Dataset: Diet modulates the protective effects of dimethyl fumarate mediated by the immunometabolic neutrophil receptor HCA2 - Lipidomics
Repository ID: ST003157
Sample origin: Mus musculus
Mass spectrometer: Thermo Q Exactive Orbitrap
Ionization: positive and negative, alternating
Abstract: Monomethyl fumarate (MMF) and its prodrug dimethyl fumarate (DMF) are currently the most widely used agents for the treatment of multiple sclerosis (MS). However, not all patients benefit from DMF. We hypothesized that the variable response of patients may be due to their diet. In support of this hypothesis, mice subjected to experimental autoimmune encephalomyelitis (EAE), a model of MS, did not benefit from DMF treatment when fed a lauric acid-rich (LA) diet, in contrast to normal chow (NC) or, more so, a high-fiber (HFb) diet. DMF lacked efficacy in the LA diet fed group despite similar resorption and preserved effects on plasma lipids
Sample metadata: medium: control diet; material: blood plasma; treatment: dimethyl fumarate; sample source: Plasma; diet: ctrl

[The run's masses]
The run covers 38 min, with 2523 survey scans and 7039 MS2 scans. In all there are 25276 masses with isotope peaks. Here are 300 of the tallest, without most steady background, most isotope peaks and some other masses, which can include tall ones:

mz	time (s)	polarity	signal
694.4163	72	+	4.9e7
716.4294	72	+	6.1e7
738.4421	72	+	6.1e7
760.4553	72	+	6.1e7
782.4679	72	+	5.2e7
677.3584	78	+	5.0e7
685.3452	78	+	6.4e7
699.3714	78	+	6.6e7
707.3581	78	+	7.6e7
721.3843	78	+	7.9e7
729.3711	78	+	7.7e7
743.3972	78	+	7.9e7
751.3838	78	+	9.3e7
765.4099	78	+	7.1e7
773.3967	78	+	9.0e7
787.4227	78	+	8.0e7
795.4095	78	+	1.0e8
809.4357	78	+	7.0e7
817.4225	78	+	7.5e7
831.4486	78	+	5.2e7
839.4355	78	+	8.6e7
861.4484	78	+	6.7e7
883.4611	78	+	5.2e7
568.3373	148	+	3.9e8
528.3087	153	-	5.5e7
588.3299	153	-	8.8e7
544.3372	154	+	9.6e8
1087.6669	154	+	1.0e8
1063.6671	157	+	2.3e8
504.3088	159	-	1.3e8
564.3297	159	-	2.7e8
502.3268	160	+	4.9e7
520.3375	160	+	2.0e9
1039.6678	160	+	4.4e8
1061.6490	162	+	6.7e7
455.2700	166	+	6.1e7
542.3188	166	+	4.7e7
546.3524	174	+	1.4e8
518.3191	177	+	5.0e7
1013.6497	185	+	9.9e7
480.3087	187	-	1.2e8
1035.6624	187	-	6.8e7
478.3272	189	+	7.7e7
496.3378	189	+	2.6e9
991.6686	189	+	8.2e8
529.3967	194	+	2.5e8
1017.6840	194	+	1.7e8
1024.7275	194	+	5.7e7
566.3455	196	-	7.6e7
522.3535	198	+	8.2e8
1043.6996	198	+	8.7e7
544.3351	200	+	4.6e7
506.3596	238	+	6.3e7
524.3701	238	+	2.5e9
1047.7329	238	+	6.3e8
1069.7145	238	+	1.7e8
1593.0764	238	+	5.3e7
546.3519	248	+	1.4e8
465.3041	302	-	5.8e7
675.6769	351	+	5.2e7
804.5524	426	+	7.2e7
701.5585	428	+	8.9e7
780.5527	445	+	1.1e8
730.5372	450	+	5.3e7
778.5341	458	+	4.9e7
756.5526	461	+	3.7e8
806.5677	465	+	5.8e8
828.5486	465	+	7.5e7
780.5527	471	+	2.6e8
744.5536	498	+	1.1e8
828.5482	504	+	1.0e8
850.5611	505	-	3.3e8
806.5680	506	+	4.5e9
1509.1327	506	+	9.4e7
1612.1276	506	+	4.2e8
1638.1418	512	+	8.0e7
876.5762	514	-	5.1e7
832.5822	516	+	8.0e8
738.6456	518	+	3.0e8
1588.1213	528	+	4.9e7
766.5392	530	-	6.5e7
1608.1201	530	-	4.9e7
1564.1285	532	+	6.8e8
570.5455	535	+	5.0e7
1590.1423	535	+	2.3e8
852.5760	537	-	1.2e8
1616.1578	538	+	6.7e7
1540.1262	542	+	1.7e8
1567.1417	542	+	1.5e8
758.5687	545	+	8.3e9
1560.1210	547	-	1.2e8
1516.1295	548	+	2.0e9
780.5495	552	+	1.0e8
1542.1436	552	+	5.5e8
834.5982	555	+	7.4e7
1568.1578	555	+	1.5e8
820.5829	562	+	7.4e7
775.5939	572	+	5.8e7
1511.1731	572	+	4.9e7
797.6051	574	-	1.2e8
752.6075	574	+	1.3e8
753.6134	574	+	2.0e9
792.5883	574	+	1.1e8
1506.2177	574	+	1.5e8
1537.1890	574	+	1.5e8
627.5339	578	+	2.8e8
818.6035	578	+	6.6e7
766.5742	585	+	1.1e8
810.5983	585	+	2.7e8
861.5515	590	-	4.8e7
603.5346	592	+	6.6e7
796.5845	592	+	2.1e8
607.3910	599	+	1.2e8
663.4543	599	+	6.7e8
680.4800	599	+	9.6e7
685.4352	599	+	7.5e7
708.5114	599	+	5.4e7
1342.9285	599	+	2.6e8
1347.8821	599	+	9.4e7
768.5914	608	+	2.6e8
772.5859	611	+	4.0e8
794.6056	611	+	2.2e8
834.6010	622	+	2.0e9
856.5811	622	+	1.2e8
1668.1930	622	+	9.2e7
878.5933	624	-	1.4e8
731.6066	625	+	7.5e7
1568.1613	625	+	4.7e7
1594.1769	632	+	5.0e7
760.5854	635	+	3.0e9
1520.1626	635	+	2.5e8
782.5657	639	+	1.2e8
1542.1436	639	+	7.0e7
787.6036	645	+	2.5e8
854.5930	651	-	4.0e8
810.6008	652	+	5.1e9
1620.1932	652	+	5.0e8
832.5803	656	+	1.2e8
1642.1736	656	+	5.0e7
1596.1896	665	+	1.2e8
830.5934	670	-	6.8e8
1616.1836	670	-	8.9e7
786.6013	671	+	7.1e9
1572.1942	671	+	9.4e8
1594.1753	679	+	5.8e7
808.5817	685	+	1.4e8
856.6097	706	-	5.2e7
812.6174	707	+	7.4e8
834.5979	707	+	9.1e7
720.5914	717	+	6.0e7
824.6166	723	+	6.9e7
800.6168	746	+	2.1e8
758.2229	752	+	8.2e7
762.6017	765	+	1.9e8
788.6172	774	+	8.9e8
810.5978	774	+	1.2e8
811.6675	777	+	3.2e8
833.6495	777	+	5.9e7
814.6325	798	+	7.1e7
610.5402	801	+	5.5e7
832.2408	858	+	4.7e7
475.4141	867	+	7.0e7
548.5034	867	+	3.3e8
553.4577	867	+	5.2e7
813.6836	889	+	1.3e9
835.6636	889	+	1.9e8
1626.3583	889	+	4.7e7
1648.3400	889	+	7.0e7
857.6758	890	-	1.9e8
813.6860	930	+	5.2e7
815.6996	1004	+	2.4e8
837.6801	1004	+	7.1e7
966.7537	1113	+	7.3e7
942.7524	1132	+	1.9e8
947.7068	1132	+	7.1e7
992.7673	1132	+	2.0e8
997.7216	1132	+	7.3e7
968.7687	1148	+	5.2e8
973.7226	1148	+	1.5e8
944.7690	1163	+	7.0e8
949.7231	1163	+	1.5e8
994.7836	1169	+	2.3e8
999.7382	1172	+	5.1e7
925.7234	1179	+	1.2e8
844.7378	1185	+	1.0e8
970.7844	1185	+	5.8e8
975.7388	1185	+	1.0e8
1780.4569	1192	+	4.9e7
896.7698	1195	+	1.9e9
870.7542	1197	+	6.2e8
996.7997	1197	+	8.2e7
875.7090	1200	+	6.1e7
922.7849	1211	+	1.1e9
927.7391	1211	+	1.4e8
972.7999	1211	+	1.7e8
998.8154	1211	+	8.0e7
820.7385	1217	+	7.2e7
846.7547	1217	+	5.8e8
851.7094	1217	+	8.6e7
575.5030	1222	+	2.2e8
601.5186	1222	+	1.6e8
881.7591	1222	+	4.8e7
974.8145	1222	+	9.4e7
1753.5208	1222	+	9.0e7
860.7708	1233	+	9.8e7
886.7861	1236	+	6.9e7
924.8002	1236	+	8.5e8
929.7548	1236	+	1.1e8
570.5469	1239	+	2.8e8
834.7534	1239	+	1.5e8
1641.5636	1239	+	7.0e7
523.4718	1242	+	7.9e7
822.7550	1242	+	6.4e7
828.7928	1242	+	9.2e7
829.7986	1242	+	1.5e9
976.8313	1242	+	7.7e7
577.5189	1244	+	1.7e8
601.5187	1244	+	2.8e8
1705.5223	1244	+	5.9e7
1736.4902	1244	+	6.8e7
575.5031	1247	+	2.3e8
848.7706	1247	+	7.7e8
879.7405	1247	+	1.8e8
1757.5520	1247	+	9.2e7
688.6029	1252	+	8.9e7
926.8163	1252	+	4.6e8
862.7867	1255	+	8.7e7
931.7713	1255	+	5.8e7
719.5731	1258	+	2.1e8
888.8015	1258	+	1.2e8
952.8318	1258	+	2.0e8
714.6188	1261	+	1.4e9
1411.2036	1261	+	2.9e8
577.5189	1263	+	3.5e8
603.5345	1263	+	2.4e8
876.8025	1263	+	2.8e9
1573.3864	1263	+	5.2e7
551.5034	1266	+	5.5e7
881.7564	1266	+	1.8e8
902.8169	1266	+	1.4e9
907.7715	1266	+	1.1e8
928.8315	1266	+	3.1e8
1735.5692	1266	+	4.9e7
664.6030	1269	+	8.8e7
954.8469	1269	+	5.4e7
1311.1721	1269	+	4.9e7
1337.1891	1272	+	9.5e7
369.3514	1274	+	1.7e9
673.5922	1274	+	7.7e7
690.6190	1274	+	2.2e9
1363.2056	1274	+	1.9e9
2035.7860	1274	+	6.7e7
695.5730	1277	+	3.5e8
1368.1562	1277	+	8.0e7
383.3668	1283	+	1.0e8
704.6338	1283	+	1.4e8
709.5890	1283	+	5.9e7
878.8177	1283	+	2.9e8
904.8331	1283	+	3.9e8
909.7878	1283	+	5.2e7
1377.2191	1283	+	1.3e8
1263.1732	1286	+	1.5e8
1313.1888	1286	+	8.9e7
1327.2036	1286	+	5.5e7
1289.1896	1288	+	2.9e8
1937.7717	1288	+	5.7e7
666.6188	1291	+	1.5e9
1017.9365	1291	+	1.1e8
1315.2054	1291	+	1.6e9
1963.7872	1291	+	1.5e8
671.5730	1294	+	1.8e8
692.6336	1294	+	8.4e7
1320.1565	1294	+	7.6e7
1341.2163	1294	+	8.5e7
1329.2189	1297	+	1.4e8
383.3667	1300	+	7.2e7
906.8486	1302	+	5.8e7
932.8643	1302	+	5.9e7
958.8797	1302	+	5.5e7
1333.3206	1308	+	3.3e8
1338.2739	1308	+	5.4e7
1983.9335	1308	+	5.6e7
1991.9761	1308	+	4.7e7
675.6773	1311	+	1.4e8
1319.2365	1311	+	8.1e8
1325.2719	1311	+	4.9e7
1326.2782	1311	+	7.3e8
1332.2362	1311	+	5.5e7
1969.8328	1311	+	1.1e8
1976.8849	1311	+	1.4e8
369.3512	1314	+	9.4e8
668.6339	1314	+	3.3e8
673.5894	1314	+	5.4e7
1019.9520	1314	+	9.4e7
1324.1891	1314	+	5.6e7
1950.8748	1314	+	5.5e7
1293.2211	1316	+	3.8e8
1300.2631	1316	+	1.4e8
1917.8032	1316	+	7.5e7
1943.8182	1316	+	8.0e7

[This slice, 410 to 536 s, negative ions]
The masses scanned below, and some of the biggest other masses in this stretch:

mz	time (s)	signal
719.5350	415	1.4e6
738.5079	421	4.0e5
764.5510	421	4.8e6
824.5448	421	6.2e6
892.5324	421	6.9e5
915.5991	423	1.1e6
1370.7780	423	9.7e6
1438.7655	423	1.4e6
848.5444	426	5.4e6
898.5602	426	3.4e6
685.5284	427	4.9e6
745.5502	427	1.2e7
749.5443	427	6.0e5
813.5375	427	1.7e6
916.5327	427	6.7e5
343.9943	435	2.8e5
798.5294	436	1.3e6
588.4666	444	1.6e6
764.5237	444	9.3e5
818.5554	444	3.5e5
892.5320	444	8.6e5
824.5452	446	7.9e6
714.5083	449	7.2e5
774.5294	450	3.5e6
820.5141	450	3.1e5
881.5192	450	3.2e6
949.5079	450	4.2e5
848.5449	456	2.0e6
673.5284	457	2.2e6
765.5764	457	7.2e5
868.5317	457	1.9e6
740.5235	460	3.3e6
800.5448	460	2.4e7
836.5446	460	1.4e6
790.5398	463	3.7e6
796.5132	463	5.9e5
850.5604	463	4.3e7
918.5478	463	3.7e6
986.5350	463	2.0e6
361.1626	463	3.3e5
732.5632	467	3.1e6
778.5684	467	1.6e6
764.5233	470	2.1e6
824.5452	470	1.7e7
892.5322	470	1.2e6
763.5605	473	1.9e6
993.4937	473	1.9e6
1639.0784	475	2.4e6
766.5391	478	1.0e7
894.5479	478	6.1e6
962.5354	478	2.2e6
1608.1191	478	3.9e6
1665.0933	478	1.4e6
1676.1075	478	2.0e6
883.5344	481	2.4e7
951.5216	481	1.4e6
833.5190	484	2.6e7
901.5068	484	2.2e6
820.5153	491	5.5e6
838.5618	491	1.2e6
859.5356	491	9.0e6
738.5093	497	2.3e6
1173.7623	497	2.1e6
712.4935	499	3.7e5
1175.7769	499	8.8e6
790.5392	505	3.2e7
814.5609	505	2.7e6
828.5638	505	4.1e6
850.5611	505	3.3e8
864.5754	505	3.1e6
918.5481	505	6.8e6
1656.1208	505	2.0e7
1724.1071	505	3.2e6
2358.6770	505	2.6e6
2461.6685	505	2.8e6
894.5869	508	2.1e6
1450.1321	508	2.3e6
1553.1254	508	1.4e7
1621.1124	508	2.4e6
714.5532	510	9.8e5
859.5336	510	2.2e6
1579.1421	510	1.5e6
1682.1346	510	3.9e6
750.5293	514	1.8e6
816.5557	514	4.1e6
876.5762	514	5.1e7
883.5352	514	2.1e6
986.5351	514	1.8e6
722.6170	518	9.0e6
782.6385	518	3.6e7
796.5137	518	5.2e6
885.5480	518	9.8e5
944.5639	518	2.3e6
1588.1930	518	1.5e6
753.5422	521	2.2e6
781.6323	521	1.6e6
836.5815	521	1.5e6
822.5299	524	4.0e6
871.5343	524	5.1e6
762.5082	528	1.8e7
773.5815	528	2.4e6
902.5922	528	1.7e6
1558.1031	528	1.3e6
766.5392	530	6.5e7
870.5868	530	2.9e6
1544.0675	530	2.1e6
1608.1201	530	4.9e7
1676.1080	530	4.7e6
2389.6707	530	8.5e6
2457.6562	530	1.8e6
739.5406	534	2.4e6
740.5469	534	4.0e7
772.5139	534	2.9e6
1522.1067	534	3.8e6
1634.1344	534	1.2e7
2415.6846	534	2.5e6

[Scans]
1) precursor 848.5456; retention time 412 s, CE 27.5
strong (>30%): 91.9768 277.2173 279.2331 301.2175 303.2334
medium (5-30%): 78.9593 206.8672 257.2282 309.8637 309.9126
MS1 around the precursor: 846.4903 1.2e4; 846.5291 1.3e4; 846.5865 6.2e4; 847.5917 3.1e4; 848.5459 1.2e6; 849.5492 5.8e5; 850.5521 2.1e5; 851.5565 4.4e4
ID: Tentative composition C47H79NO10P-. (p = 0.66).
Peaks: 78.9593: O3P-; 257.2282: C19H29-; 277.2173: C18H29O2-; 279.2331: C18H31O2-; 301.2175: C20H29O2-; 303.2334: C20H31O2-

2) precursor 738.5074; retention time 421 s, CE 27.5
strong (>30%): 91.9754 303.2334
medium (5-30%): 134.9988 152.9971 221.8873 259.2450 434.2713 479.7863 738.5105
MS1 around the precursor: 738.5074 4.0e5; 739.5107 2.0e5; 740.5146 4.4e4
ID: Likely formula C41H74NO8P ([M-H]-, ion C41H73NO8P-). (p = 0.97).
Peaks: 152.9971: C3H6O5P-; 259.2450: C19H31-; 303.2334: C20H31O2-; 434.2713: C21H41NO6P-; 738.5105: precursor

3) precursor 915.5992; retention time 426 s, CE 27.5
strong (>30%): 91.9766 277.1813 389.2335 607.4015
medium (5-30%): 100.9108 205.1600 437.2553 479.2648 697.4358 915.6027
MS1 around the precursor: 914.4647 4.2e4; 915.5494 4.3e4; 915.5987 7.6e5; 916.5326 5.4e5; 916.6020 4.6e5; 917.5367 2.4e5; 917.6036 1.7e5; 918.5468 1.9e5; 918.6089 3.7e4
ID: [M-H]- of C56H84O10; a weak lead is CC(C)(C)c1cc(CCC(=O)OCC(CO)(COC(=O)CCc2cc(C(C)(C)C)c(O)c(C(C)(C)C)c2)COC(=O)CCc2cc(C(C)(C)C)c(O)c(C(C)(C)C)c2)cc(C(C)(C)C)c1O or something close to it. (p = 0.52).
Peaks: 205.1600: C14H21O-; 277.1813: C17H25O3-; 389.2335: C23H33O5-; 437.2553: C24H37O7-; 479.2648: C26H39O8-; 607.4015: C38H55O6-; 697.4358: C41H61O9-; 915.6027: precursor
Chance of each structure for C56H84O10 [M-H]-: CC(C)(C)c1cc(CCC(=O)OCC(CO)(COC(=O)CCc2cc(C(C)(C)C)c(O)c(C(C)(C)C)c2)COC(=O)CCc2cc(C(C)(C)C)c(O)c(C(C)(C)C)c2)cc(C(C)(C)C)c1O 0.36; other 0.64

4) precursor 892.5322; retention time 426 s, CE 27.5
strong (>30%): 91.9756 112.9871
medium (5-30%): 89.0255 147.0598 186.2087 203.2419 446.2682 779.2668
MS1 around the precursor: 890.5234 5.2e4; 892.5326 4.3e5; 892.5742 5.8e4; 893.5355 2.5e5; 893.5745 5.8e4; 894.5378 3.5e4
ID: Tentative composition C46H80NNaO12P-. Another ion of the same compound would help confirm this. (p = 0.56).
Peaks: 89.0255: C3H5O3-; 112.9871: C2H2NaO4-

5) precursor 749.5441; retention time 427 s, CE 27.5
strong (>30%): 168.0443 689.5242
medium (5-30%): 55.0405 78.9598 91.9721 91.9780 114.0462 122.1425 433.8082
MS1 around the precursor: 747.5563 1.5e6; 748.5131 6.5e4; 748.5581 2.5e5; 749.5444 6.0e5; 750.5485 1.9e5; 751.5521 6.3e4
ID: Probably SM 33:1;O3, C38H77N2O7P, as [M+HCOO]-. (p = 0.83).
Peaks: 78.9598: O3P-; 168.0443: C4H11NO4P-; 689.5242: C37H74N2O7P- loss of C2H4O2

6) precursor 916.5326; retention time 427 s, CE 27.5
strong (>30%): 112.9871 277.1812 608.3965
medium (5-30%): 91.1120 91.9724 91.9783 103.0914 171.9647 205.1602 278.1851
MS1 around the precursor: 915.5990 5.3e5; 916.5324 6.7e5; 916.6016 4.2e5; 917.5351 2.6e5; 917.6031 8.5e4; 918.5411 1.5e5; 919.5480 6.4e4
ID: Tentative composition C48H80NNaO12P-. Another ion of the same compound would help confirm this.

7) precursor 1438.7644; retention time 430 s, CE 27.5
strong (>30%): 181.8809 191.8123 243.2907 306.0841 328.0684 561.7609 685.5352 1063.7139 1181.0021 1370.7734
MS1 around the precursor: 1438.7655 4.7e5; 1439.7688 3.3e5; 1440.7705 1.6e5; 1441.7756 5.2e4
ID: Ion formula C66H117N3NaO29-; adduct and structure open. Another ion of the same compound would help confirm this.

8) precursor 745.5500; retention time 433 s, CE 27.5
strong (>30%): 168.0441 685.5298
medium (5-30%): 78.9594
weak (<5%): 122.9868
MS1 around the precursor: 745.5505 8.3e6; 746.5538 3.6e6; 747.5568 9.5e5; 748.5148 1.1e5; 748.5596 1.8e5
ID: Lipid SM 34:2;O2 (C39H77N2O6P, [M+HCOO]-); chains and positions are not fixed. (p = 0.95).
Peaks: 78.9594: O3P-; 168.0441: C4H11NO4P-; 685.5298: C38H74N2O6P- loss of C2H4O2

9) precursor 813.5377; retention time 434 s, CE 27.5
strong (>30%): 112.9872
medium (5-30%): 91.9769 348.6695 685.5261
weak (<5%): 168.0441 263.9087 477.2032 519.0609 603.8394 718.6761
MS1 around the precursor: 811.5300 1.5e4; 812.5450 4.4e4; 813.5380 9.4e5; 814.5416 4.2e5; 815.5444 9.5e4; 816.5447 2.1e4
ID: Elutes with scan 8, and the two masses fit one molecule, C39H77N2O6P, as [M+HCOO]- there and [M+HCOO+HCOONa]- here. The ion is then C41H79N2NaO10P-.

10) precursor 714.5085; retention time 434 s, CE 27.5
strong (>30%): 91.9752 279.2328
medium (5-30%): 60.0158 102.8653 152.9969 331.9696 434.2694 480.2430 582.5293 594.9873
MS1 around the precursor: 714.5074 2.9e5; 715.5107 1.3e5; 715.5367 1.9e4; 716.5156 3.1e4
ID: Probably PE 34:2, C39H74NO8P, as [M-H]-. (p = 0.81).
Peaks: 152.9969: C3H6O5P-; 279.2328: C18H31O2-; 434.2694: C21H41NO6P-

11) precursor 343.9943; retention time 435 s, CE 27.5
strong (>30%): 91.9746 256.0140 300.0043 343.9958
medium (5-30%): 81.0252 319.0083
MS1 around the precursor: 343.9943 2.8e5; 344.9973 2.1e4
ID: Candidate ion formulas, none certain: C8H12NO10P2- 0.54. The first would be C8H13NO10P2 as [M-H]-. Under C8H12NO10P2-: assigned product ions: 300.0043 C7H12NO8P2-, 256.0140 C6H12NO6P2-. Neutral losses: CO2 to 300.0043.

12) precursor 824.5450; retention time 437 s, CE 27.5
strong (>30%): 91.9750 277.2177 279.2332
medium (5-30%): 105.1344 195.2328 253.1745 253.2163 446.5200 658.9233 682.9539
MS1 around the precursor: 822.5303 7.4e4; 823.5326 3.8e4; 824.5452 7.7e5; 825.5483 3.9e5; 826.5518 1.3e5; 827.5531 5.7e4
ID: Lipid PC 36:5 (C44H78NO8P, [M+HCOO]-); chains and positions are not fixed. (p = 0.95).
Peaks: 277.2177: C18H29O2-; 279.2332: C18H31O2-

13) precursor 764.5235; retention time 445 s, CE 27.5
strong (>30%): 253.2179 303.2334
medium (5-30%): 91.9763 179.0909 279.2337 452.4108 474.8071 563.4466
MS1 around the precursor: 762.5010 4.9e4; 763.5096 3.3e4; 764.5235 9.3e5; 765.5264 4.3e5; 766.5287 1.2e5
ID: Likely formula C43H76NO8P ([M-H]-, ion C43H75NO8P-). (p = 0.96). Class: Glycerophospholipids.
Peaks: 253.2179: C16H29O2-; 279.2337: C18H31O2-; 303.2334: C20H31O2-; 452.4108: C28H54NO3-
Chance of each structure for C43H76NO8P [M-H]-: CCCCCC=CCC=CCC=CCC=CCCCC(=O)OC(COC(=O)CCCCCCCC=CCCCCCC)COP(=O)(O)OCCN(C)C 0.29; CCCCCC=CCC=CCC=CCC=CCCCC(=O)OCC(COP(=O)(O)OCCN(C)C)OC(=O)CCCCCCCC=CCCCCCC 0.17; other 0.54

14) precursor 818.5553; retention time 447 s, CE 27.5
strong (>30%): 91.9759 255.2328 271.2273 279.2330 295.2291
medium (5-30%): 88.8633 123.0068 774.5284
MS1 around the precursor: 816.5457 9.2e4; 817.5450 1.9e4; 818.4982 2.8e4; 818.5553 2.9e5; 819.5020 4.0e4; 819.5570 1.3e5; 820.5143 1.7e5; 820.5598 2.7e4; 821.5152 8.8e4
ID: Tentatively the lipid PC 34:2;O (C42H80NO9P, [M+HCOO]-). A better scan would help confirm this. (p = 0.66).
Peaks: 255.2328: C16H31O2-; 271.2273: C16H31O3-; 279.2330: C18H31O2-; 295.2291: C18H31O3-; 774.5284: C41H77NO10P- loss of C2H4O

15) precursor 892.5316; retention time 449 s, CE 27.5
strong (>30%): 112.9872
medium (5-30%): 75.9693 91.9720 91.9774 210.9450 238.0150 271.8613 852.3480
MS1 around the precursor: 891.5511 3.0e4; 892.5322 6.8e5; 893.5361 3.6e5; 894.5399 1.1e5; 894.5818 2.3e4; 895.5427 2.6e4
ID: This mass peaks at the same time as that of scan 12, and the two masses fit one molecule, C44H78NO8P, as [M+HCOO]- there and [M+HCOO+HCOONa]- here. That would make the ion C46H80NNaO12P-.

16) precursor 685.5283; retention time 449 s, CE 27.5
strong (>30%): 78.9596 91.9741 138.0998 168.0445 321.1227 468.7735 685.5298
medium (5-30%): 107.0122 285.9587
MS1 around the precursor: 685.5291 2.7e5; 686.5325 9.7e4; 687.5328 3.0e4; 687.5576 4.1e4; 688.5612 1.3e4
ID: This mass peaks at the same time as that of scan 8, which has this ion among its fragments, so it may be a piece formed before the scan. From this scan alone: Tentative composition C38H74N2O6P-.

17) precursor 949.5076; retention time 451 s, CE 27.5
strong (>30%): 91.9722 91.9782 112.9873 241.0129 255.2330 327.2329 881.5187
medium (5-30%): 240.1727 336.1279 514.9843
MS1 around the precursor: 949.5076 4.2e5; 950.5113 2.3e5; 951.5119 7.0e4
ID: Probably PI 38:6, C47H79O13P, as [M-H+HCOONa]-. Another ion of the same compound would help confirm this. (p = 0.77).
Peaks: 255.2330: C16H31O2-

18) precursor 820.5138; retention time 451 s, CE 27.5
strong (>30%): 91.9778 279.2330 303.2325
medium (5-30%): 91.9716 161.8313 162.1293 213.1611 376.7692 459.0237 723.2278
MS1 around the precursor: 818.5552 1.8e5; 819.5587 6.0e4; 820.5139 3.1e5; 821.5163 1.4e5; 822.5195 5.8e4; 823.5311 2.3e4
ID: Tentative composition C43H76NNaO10P-. Another ion of the same compound would help confirm this.

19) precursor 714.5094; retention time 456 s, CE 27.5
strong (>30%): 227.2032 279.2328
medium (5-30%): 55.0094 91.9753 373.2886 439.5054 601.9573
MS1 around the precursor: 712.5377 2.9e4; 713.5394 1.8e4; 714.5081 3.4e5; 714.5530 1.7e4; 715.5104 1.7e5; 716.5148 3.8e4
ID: Likely formula C39H74NO8P ([M-H]-, ion C39H73NO8P-). (p = 0.95). Class: Glycerophospholipids.
Peaks: 227.2032: C14H27O2-; 279.2328: C18H31O2-; 373.2886: C21H42O3P-
Chance of each structure for C39H74NO8P [M-H]-: CCCCCC=CCC=CCCCCCCCC(=O)OC(COC(=O)CCCCCCCCCCCCC)COP(=O)(O)OCCN(C)C 0.26; CCCCCC=CCC=CCCCCCCCC(=O)OCC(COP(=O)(O)OCCN(C)C)OC(=O)CCCCCCCCCCCCC 0.22; other 0.52

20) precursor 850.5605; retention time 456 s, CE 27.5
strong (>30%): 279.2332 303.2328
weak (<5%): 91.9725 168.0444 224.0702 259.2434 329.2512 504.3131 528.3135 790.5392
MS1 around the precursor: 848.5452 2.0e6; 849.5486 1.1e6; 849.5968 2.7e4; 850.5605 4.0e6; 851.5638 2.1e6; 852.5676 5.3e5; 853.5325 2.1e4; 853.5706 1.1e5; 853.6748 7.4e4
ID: phosphatidylcholine; PC 18:2_20:4; C46H80NO8P; [M+HCOO]-.
Peaks: 168.0444: C4H11NO4P-; 279.2332: C18H31O2-; 303.2328: C20H31O2-

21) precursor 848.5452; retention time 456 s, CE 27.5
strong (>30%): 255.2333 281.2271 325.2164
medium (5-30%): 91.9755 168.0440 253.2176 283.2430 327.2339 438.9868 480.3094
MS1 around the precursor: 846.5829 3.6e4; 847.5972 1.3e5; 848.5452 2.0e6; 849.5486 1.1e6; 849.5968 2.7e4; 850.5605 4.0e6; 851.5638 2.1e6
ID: Probably PC 38:7, C46H78NO8P, as [M+HCOO]-. (p = 0.80).
Peaks: 168.0440: C4H11NO4P-; 253.2176: C16H29O2-; 255.2333: C16H31O2-; 283.2430: C21H31-; 480.3094: C23H47NO7P-

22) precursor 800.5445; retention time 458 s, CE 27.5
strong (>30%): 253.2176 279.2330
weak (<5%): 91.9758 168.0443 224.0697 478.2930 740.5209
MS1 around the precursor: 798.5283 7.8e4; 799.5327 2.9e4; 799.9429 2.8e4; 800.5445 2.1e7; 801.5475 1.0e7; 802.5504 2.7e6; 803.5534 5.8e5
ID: PC 16:1_18:2, C42H78NO8P, [M+HCOO]-; phosphatidylcholine by its class-specific fragments.
Peaks: 253.2176: C16H29O2-; 279.2330: C18H31O2-

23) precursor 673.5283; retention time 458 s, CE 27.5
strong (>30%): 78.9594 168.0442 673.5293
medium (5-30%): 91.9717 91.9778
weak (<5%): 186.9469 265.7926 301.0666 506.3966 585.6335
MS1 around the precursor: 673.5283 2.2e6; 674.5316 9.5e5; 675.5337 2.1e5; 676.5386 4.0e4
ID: Likely formula C37H75N2O6P ([M-H]-, ion C37H74N2O6P-). (p = 0.82).
Peaks: 78.9594: O3P-; 168.0442: C4H11NO4P-; 506.3966: C27H57NO5P-; 673.5293: precursor

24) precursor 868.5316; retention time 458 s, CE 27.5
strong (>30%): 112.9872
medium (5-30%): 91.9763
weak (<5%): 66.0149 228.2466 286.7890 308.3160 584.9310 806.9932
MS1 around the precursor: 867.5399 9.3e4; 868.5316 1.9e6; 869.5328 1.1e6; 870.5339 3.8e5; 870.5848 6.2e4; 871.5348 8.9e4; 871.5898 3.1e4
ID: Elutes with scan 22, and together they fit one molecule, C42H78NO8P, as [M+HCOO]- there and [M+HCOO+HCOONa]- here. The ion is then C44H80NNaO12P-.

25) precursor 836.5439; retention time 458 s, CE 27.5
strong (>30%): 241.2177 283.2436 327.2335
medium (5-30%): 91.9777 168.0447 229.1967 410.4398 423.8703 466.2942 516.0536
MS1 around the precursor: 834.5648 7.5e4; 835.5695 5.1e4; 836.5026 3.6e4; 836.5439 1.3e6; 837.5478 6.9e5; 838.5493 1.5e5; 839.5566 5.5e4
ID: Comes out with scan 22, and together they fit one molecule, C42H78NO8P, as [M+HCOO]- there and [M-H+CH3COONa]- here. Going by this scan only: Lipid: PC 15:0_22:6 (C45H78NO8P, [M+HCOO]-). Chain lengths come from the fragments; sn-positions and double-bond positions are open.
Peaks: 168.0447: C4H11NO4P-; 229.1967: C17H25-; 241.2177: C15H29O2-; 283.2436: C21H31-; 410.4398: C27H56NO-; 466.2942: C22H45NO7P-

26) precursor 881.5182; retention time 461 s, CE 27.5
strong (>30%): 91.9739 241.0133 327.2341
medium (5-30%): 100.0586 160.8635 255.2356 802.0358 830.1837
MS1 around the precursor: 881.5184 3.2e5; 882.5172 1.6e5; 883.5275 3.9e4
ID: Comes out with scan 17, and together they fit one molecule, C47H79O13P, as [M-H+HCOONa]- there and [M-H]- here. Level 3: PI 16:0_22:6 | C47H79O13P | [M-H]-. Double-bond positions are not determined.
Peaks: 241.0133: C6H10O8P-; 255.2356: C16H31O2-; 327.2341: C22H31O2-

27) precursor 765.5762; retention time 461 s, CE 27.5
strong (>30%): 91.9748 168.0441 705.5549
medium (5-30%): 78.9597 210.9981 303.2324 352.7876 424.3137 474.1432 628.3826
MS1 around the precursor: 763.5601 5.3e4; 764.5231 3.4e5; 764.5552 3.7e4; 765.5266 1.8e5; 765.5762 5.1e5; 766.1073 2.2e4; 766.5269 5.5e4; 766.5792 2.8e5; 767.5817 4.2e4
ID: Probably SM 34:0;O3, C39H81N2O7P, as [M+HCOO]-. (p = 0.85).
Peaks: 78.9597: O3P-; 168.0441: C4H11NO4P-; 303.2324: C20H31O2-; 705.5549: C38H78N2O7P- loss of C2H4O2

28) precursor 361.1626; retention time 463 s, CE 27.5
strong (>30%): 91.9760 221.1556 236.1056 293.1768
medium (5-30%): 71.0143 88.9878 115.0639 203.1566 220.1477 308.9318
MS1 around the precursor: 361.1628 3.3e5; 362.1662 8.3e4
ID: Likely formula C17H26O4 ([M-H+HCOONa]-, ion C18H26NaO6-). Another ion of the same compound would help confirm this. (p = 0.75).
Peaks: 71.0143: C3H3O2-; 88.9878: C2HO4-; 220.1477: C14H20O2-•; 221.1556: C14H21O2-; 236.1056: C13H16O4-•; 293.1768: C17H25O4- loss of CHNaO2

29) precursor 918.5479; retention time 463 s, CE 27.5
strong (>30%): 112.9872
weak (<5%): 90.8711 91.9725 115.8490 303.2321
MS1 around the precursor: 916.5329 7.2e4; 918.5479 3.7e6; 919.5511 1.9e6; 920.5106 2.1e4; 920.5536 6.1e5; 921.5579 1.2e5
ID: Comes out with scan 20, and the two masses fit one molecule, C46H80NO8P, as [M+HCOO]- there and [M+HCOO+HCOONa]- here. That would make the ion C48H82NNaO12P-.

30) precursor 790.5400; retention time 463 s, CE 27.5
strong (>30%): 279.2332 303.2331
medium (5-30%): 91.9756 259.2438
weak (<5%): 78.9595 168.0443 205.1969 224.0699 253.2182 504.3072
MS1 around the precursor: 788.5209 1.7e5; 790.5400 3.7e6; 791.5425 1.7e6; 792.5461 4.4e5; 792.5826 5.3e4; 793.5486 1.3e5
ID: Likely formula C45H78NO8P ([M-H]-, ion C45H77NO8P-). (p = 0.98). Class: Glycerophospholipids.
Peaks: 168.0443: C4H11NO4P-; 224.0699: C7H15NO5P-; 259.2438: C19H31-; 279.2332: C18H31O2-; 303.2331: C20H31O2-

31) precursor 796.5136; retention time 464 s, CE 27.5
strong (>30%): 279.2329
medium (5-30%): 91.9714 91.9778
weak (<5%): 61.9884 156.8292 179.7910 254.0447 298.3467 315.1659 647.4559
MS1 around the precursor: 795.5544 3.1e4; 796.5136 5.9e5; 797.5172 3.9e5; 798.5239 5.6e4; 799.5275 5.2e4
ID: Tentative composition C43H75NO10P-. (p = 0.76). Class: Glycerophospholipids.
Peaks: 279.2329: C18H31O2-
Chance of each structure for C42H74NO8P [M+HCOO]-: PE-NMe(18:3(6Z,9Z,12Z)/18:2(9Z,12Z)), CCCCCC=CCC=CCC=CCCCCC(=O)OCC(COP(=O)(O)OCCNC)OC(=O)CCCCCCCC=CCC=CCCCCC 0.06; other 0.94

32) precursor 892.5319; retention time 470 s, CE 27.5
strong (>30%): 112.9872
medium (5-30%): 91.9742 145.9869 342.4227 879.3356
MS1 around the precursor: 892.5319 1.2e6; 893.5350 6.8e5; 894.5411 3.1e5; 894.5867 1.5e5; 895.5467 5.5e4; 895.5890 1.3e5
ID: Ion formula C46H80NNaO12P-; adduct and structure open. Another ion of the same compound would help confirm this.

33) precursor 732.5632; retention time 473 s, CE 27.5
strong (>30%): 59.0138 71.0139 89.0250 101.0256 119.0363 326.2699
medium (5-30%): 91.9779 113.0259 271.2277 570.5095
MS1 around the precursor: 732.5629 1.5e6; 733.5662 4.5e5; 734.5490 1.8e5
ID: Probably HexCer 34:0;O4, C40H79NO10, as [M-H]-. (p = 0.89).
Peaks: 59.0138: C2H3O2-; 71.0139: C3H3O2-; 89.0250: C3H5O3-; 101.0256: C4H5O3-; 113.0259: C5H5O3-; 119.0363: C4H7O4-; 271.2277: C16H31O3-; 326.2699: C19H36NO3-; 570.5095: C34H68NO5-

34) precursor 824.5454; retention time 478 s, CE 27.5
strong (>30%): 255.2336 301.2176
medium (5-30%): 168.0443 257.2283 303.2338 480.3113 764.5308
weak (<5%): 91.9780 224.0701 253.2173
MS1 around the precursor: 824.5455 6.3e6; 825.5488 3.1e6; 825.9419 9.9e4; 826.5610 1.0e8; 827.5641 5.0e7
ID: [M+HCOO]- of PC 16:0_20:5, C44H78NO8P (rule-based lipid annotation).
Peaks: 168.0443: C4H11NO4P-; 255.2336: C16H31O2-; 257.2283: C19H29-; 301.2176: C20H29O2-; 303.2338: C20H31O2-; 480.3113: C23H47NO7P-

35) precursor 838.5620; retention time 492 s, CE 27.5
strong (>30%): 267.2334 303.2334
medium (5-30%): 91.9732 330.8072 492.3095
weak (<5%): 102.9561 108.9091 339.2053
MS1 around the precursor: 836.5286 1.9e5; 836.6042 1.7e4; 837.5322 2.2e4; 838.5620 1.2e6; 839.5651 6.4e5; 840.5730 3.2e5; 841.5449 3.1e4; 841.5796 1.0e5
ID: Likely formula C45H80NO8P ([M+HCOO]-, ion C46H81NO10P-). (p = 0.92). Class: Glycerophospholipids. A better scan would help confirm this.
Peaks: 267.2334: C17H31O2-; 303.2334: C20H31O2-; 492.3095: C24H47NO7P-

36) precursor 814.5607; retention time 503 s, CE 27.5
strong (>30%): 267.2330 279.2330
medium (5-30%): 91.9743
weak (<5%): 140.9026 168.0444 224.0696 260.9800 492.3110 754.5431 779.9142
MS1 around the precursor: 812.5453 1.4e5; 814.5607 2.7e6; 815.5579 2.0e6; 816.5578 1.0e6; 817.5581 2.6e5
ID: Fragments are those of a phosphatidylcholine. Mass fits PC 17:1_18:2, C43H80NO8P, as [M+HCOO]-.
Peaks: 267.2330: C17H31O2-; 279.2330: C18H31O2-

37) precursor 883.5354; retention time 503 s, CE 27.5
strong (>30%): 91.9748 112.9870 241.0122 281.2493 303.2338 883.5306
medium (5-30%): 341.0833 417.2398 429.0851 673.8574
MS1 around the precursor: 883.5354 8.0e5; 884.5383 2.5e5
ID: Fragments are those of a phosphatidylinositol. Mass fits PI 18:1_20:4, C47H81O13P, as [M-H]-.
Peaks: 241.0122: C6H10O8P-; 281.2493: C18H33O2-; 303.2338: C20H31O2-; 341.0833: C22H13O4-; 417.2398: C21H38O6P-; 883.5306: precursor

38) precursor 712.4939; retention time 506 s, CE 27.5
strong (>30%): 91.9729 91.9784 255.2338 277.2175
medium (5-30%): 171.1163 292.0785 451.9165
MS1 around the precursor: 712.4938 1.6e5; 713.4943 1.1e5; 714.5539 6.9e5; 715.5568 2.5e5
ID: Probably PE 34:3, C39H72NO8P, as [M-H]-. (p = 0.82).
Peaks: 255.2338: C16H31O2-; 277.2175: C18H29O2-

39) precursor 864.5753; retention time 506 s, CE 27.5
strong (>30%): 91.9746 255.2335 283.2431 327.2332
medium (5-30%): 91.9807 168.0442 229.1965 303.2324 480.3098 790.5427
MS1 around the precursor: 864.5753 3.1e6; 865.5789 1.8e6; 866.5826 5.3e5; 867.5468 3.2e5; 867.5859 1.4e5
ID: Lipid: PC 16:0_22:6 (C46H80NO8P, [M+CH3COO]-). Chain lengths come from the fragments; sn-positions and double-bond positions are open.
Peaks: 168.0442: C4H11NO4P-; 229.1965: C17H25-; 255.2335: C16H31O2-; 283.2431: C21H31-; 303.2324: C20H31O2-; 480.3098: C23H47NO7P-; 790.5427: C45H77NO8P- loss of C3H6O2

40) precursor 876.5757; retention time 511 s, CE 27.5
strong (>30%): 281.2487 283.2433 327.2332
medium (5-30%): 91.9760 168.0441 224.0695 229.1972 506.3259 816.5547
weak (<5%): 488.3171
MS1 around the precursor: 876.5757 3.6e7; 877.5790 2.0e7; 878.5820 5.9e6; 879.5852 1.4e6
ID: Fragments are those of a phosphatidylcholine. Mass fits PC 18:1_22:6, C48H82NO8P, as [M+HCOO]-. Chain lengths come from the fragments; sn-positions and double-bond positions are open.
Peaks: 168.0441: C4H11NO4P-; 224.0695: C7H15NO5P-; 229.1972: C17H25-; 281.2487: C18H33O2-; 283.2433: C21H31-; 816.5547: C47H79NO8P- loss of C2H4O2

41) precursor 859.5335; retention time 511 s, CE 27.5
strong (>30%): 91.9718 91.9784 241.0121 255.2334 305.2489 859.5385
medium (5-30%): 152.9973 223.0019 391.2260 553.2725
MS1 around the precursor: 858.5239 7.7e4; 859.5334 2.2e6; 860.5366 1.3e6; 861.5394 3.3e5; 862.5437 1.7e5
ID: [M-H]- of PI 16:0_20:3, C45H81O13P (rule-based lipid annotation). Chain lengths come from the fragments; sn-positions and double-bond positions are open.
Peaks: 152.9973: C3H6O5P-; 223.0019: C6H8O7P-; 241.0121: C6H10O8P-; 255.2334: C16H31O2-; 305.2489: C20H33O2-; 391.2260: C19H36O6P-; 859.5385: precursor

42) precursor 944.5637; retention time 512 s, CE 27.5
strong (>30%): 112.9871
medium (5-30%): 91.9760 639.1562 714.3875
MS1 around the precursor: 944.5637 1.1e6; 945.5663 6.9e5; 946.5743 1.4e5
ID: Appears at about the same time as scan 40, and together they fit one molecule, C48H82NO8P, as [M+HCOO]- there and [M+HCOO+HCOONa]- here. That would make the ion C50H84NNaO12P-.
Peaks: 112.9871: C2H2NaO4-

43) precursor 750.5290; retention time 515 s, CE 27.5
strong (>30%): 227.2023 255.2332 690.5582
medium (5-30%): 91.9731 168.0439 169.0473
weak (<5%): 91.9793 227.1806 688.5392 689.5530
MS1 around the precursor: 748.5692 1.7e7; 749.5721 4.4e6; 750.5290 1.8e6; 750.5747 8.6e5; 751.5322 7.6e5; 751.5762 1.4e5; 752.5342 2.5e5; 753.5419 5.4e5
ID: Likely formula C38H76NO8P ([M+HCOO]-, ion C39H77NO10P-). (p = 0.94). Class: Glycerophospholipids.
Peaks: 168.0439: C4H11NO4P-; 227.1806: C17H23-; 227.2023: C14H27O2-; 255.2332: C16H31O2-

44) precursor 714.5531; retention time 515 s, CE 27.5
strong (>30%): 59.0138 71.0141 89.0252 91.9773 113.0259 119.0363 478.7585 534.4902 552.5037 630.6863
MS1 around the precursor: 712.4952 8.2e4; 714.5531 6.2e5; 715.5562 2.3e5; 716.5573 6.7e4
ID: Ion formula C40H76NO9-; adduct and structure open. (p = 0.93).
Peaks: 59.0138: C2H3O2-; 71.0141: C3H3O2-; 89.0252: C3H5O3-; 119.0363: C4H7O4-; 534.4902: C34H64NO3-; 552.5037: C34H66NO4-

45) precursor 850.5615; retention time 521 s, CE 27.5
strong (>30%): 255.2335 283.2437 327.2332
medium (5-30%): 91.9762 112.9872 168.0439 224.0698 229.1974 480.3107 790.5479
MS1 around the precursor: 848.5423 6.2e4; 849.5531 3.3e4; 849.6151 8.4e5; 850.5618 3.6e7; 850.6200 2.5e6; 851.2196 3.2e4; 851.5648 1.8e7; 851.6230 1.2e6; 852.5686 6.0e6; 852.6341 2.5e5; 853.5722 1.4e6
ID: This mass peaks at the same time as that of scan 36, and the two masses fit one molecule, C43H80NO8P, as [M+HCOO]- there and [M-H+CH3COONa]- here. Without that clue: Fragments are those of a phosphatidylcholine. Mass fits PC 16:0_22:6, C46H80NO8P, as [M+HCOO]-.
Peaks: 168.0439: C4H11NO4P-; 224.0698: C7H15NO5P-; 229.1974: C17H25-; 255.2335: C16H31O2-; 283.2437: C21H31-

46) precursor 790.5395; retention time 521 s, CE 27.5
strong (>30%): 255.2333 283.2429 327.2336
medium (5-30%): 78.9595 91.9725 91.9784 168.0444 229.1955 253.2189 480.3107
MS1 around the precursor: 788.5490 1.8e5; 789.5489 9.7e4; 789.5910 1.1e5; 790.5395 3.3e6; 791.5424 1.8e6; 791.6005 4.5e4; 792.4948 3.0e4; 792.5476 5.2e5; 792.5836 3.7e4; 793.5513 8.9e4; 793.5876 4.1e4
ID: This mass peaks at the same time as that of scan 36, and together they fit one molecule, C43H80NO8P, as [M+HCOO]- there and [M+Na-2H]- here. Without that clue: Likely formula C45H78NO8P ([M-H]-, ion C45H77NO8P-). (p = 0.99).
Peaks: 78.9595: O3P-; 168.0444: C4H11NO4P-; 229.1955: C17H25-; 253.2189: C16H29O2-; 255.2333: C16H31O2-; 283.2429: C21H31-
Chance of each structure for C45H78NO8P [M-H]-: PE-NMe2(16:0/22:6(4Z,7Z,10Z,13Z,16Z,19Z)), CCC=CCC=CCC=CCC=CCC=CCC=CCCC(=O)OC(COC(=O)CCCCCCCCCCCCCCC)COP(=O)(O)OCCN(C)C 0.22; PE-NMe2(22:6(4Z,7Z,10Z,13Z,16Z,19Z)/16:0), CCC=CCC=CCC=CCC=CCC=CCC=CCCC(=O)OCC(COP(=O)(O)OCCN(C)C)OC(=O)CCCCCCCCCCCCCCC 0.17; other 0.61

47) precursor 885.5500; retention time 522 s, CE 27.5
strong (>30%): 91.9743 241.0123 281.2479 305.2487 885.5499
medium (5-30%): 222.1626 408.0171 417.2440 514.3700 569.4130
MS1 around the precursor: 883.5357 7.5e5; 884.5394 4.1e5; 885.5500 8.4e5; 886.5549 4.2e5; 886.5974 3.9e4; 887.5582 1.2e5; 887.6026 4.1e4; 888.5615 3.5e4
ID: phosphatidylinositol; PI 18:1_20:3; C47H83O13P; [M-H]-.
Peaks: 222.1626: C14H22O2-•; 241.0123: C6H10O8P-; 281.2479: C18H33O2-; 305.2487: C20H33O2-; 514.3700: C32H50O5-•; 569.4130: C36H58O3P-; 885.5499: precursor

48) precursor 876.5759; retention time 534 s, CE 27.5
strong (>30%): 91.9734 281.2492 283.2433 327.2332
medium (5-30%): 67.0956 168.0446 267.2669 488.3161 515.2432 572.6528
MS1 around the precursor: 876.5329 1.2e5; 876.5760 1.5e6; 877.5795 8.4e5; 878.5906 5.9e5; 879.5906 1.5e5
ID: Ion formula C49H83NO10P-; adduct and structure open. (p = 0.97).
Peaks: 168.0446: C4H11NO4P-; 281.2492: C18H33O2-; 283.2433: C21H31-; 488.3161: C25H47NO6P-; 515.2432: C25H40O9P-

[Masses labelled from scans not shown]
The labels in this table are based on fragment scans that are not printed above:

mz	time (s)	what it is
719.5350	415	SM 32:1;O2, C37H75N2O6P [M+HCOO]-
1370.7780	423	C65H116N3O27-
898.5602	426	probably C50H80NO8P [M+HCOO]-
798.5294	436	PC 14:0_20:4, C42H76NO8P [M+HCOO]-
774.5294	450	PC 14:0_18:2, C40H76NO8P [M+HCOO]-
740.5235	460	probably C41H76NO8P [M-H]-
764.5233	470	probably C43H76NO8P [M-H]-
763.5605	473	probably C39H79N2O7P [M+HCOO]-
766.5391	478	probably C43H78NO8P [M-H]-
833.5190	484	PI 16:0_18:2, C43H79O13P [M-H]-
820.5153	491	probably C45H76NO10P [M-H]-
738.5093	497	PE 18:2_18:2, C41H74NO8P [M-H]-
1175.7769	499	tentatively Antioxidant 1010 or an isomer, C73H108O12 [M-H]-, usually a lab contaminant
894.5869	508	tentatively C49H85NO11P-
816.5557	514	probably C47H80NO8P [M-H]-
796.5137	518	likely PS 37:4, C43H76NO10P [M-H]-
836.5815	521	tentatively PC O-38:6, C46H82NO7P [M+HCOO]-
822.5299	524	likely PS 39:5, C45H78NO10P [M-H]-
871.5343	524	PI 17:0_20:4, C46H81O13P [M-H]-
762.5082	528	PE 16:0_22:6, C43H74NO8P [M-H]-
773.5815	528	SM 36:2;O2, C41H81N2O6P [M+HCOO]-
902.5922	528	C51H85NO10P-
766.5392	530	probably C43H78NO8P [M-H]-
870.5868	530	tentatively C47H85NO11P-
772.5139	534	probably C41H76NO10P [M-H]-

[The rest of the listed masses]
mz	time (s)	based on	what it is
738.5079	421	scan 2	probably C41H74NO8P [M-H]-
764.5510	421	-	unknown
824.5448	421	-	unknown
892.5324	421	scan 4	tentatively C46H80NNaO12P-
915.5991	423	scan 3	tentatively CC(C)(C)c1cc(CCC(=O)OCC(CO)(COC(=O)CCc2cc(C(C)(C)C)c(O)c(C(C)(C)C)c2)COC(=O)CCc2cc(C(C)(C)C)c(O)c(C(C)(C)C)c2)cc(C(C)(C)C)c1O or an isomer, C56H84O10 [M-H]-, usually a lab contaminant
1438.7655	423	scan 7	probably C66H117N3NaO29-
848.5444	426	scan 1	tentatively C47H79NO10P-
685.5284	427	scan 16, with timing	C38H74N2O6P-, probably an in-source fragment of the molecule that gives 745.5502 (SM 34:2;O2)
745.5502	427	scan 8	SM 34:2;O2, C39H77N2O6P [M+HCOO]-
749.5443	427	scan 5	likely SM 33:1;O3, C38H77N2O7P [M+HCOO]-
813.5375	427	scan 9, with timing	probably [M+HCOO+HCOONa]- of the molecule that gives 745.5502 (SM 34:2;O2)
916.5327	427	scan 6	tentatively C48H80NNaO12P-
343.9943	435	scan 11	unknown
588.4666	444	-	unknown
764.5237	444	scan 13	probably C43H76NO8P [M-H]-
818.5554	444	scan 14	tentatively PC 34:2;O, C42H80NO9P [M+HCOO]-
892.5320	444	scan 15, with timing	probably [M+HCOO+HCOONa]- of the molecule that gives 824.5452 (PC 36:5)
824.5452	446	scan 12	PC 36:5, C44H78NO8P [M+HCOO]-
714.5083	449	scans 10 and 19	likely PE 34:2, C39H74NO8P [M-H]-
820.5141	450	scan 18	tentatively C43H76NNaO10P-
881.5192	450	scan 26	PI 16:0_22:6, C47H79O13P [M-H]-
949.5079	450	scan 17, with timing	probably [M-H+HCOONa]- of the molecule that gives 881.5192 (PI 16:0_22:6)
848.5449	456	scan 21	likely PC 38:7, C46H78NO8P [M+HCOO]-
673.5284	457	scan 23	probably C37H75N2O6P [M-H]-
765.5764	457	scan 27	likely SM 34:0;O3, C39H81N2O7P [M+HCOO]-
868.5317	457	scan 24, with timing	probably [M+HCOO+HCOONa]- of the molecule that gives 800.5448 (PC 16:1_18:2)
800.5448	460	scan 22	PC 16:1_18:2, C42H78NO8P [M+HCOO]-
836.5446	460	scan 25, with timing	PC 15:0_22:6, C45H78NO8P [M+HCOO]-, though it may just be [M-H+CH3COONa]- of the molecule that gives 800.5448 (PC 16:1_18:2)
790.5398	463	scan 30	probably C45H78NO8P [M-H]-
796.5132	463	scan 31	tentatively C43H75NO10P-
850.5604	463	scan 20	PC 18:2_20:4, C46H80NO8P [M+HCOO]-
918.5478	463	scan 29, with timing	probably [M+HCOO+HCOONa]- of the molecule that gives 850.5604 (PC 18:2_20:4)
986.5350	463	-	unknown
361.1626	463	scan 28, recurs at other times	probably C17H26O4 [M-H+HCOONa]- (perhaps background, or a peak's tail)
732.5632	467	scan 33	likely HexCer 34:0;O4, C40H79NO10 [M-H]-
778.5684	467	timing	probably [M+HCOO]- of the molecule that gives 732.5632 (likely HexCer 34:0;O4)
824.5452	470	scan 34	PC 16:0_20:5, C44H78NO8P [M+HCOO]-
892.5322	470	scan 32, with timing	probably [M+HCOO+HCOONa]- of the molecule that gives 824.5452 (PC 16:0_20:5)
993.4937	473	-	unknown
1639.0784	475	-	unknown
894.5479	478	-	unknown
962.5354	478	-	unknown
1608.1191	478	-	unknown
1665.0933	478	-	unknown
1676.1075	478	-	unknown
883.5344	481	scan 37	PI 18:1_20:4, C47H81O13P [M-H]-
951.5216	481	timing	probably [M-H+HCOONa]- of the molecule that gives 883.5344 (PI 18:1_20:4)
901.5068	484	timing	probably [M-H+HCOONa]- of the molecule that gives 833.5190 (PI 16:0_18:2)
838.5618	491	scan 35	probably C45H80NO8P [M+HCOO]-
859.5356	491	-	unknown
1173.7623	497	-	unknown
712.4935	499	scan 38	likely PE 34:3, C39H72NO8P [M-H]-
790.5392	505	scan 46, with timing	probably C45H78NO8P [M-H]-, though it may just be [M+Na-2H]- of the molecule that gives 814.5609 (PC 17:1_18:2)
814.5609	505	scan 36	PC 17:1_18:2, C43H80NO8P [M+HCOO]-
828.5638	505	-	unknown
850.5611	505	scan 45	PC 16:0_22:6, C46H80NO8P [M+HCOO]-
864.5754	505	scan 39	PC 16:0_22:6, C46H80NO8P [M+CH3COO]-
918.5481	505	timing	probably [M+HCOO+HCOONa]- of the molecule that gives 850.5611 (PC 16:0_22:6)
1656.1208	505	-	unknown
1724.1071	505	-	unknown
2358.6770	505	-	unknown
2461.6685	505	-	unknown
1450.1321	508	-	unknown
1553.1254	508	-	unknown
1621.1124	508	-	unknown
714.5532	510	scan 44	C40H76NO9-
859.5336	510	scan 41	PI 16:0_20:3, C45H81O13P [M-H]-
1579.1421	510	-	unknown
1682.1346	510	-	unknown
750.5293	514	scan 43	probably C38H76NO8P [M+HCOO]-
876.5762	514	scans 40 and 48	PC 18:1_22:6, C48H82NO8P [M+HCOO]-
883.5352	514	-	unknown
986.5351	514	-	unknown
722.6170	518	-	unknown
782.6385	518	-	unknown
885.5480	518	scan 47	PI 18:1_20:3, C47H83O13P [M-H]-
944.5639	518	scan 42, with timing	probably [M+HCOO+HCOONa]- of the molecule that gives 876.5762 (PC 18:1_22:6)
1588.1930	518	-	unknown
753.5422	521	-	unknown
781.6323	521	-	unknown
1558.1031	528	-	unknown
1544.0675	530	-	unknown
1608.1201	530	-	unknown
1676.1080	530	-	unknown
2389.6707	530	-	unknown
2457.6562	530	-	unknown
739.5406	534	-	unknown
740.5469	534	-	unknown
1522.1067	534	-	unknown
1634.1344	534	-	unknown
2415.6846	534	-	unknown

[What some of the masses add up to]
- At 427 s, 3 masses probably come from one molecule, SM 34:2;O2 (C39H77N2O6P): 745.5502 [M+HCOO]-, 813.5375 [M+HCOO+HCOONa]- and 685.5284 fragment.
- At 446 s, 2 masses probably come from one molecule, PC 36:5 (C44H78NO8P): 824.5452 [M+HCOO]- and 892.5320 [M+HCOO+HCOONa]-.
- At 450 s, 2 masses probably come from one molecule, PI 16:0_22:6 (C47H79O13P): 881.5192 [M-H]- and 949.5079 [M-H+HCOONa]-.
- At 460 s, 2 masses probably come from one molecule, PC 16:1_18:2 (C42H78NO8P): 800.5448 [M+HCOO]- and 868.5317 [M+HCOO+HCOONa]-.
- At 463 s, 2 masses probably come from one molecule, PC 18:2_20:4 (C46H80NO8P): 850.5604 [M+HCOO]- and 918.5478 [M+HCOO+HCOONa]-.
- At 467 s, 2 masses probably come from one molecule, likely HexCer 34:0;O4 (C40H79NO10): 732.5632 [M-H]- and 778.5684 [M+HCOO]-.
- At 470 s, 2 masses probably come from one molecule, PC 16:0_20:5 (C44H78NO8P): 824.5452 [M+HCOO]- and 892.5322 [M+HCOO+HCOONa]-.
- At 481 s, 2 masses probably come from one molecule, PI 18:1_20:4 (C47H81O13P): 883.5344 [M-H]- and 951.5216 [M-H+HCOONa]-.
- At 484 s, 2 masses probably come from one molecule, PI 16:0_18:2 (C43H79O13P): 833.5190 [M-H]- and 901.5068 [M-H+HCOONa]-.
- At 505 s, 2 masses probably come from one molecule, PC 16:0_22:6 (C46H80NO8P): 850.5611 [M+HCOO]- and 918.5481 [M+HCOO+HCOONa]-.
- At 514 s, 2 masses probably come from one molecule, PC 18:1_22:6 (C48H82NO8P): 876.5762 [M+HCOO]- and 944.5639 [M+HCOO+HCOONa]-.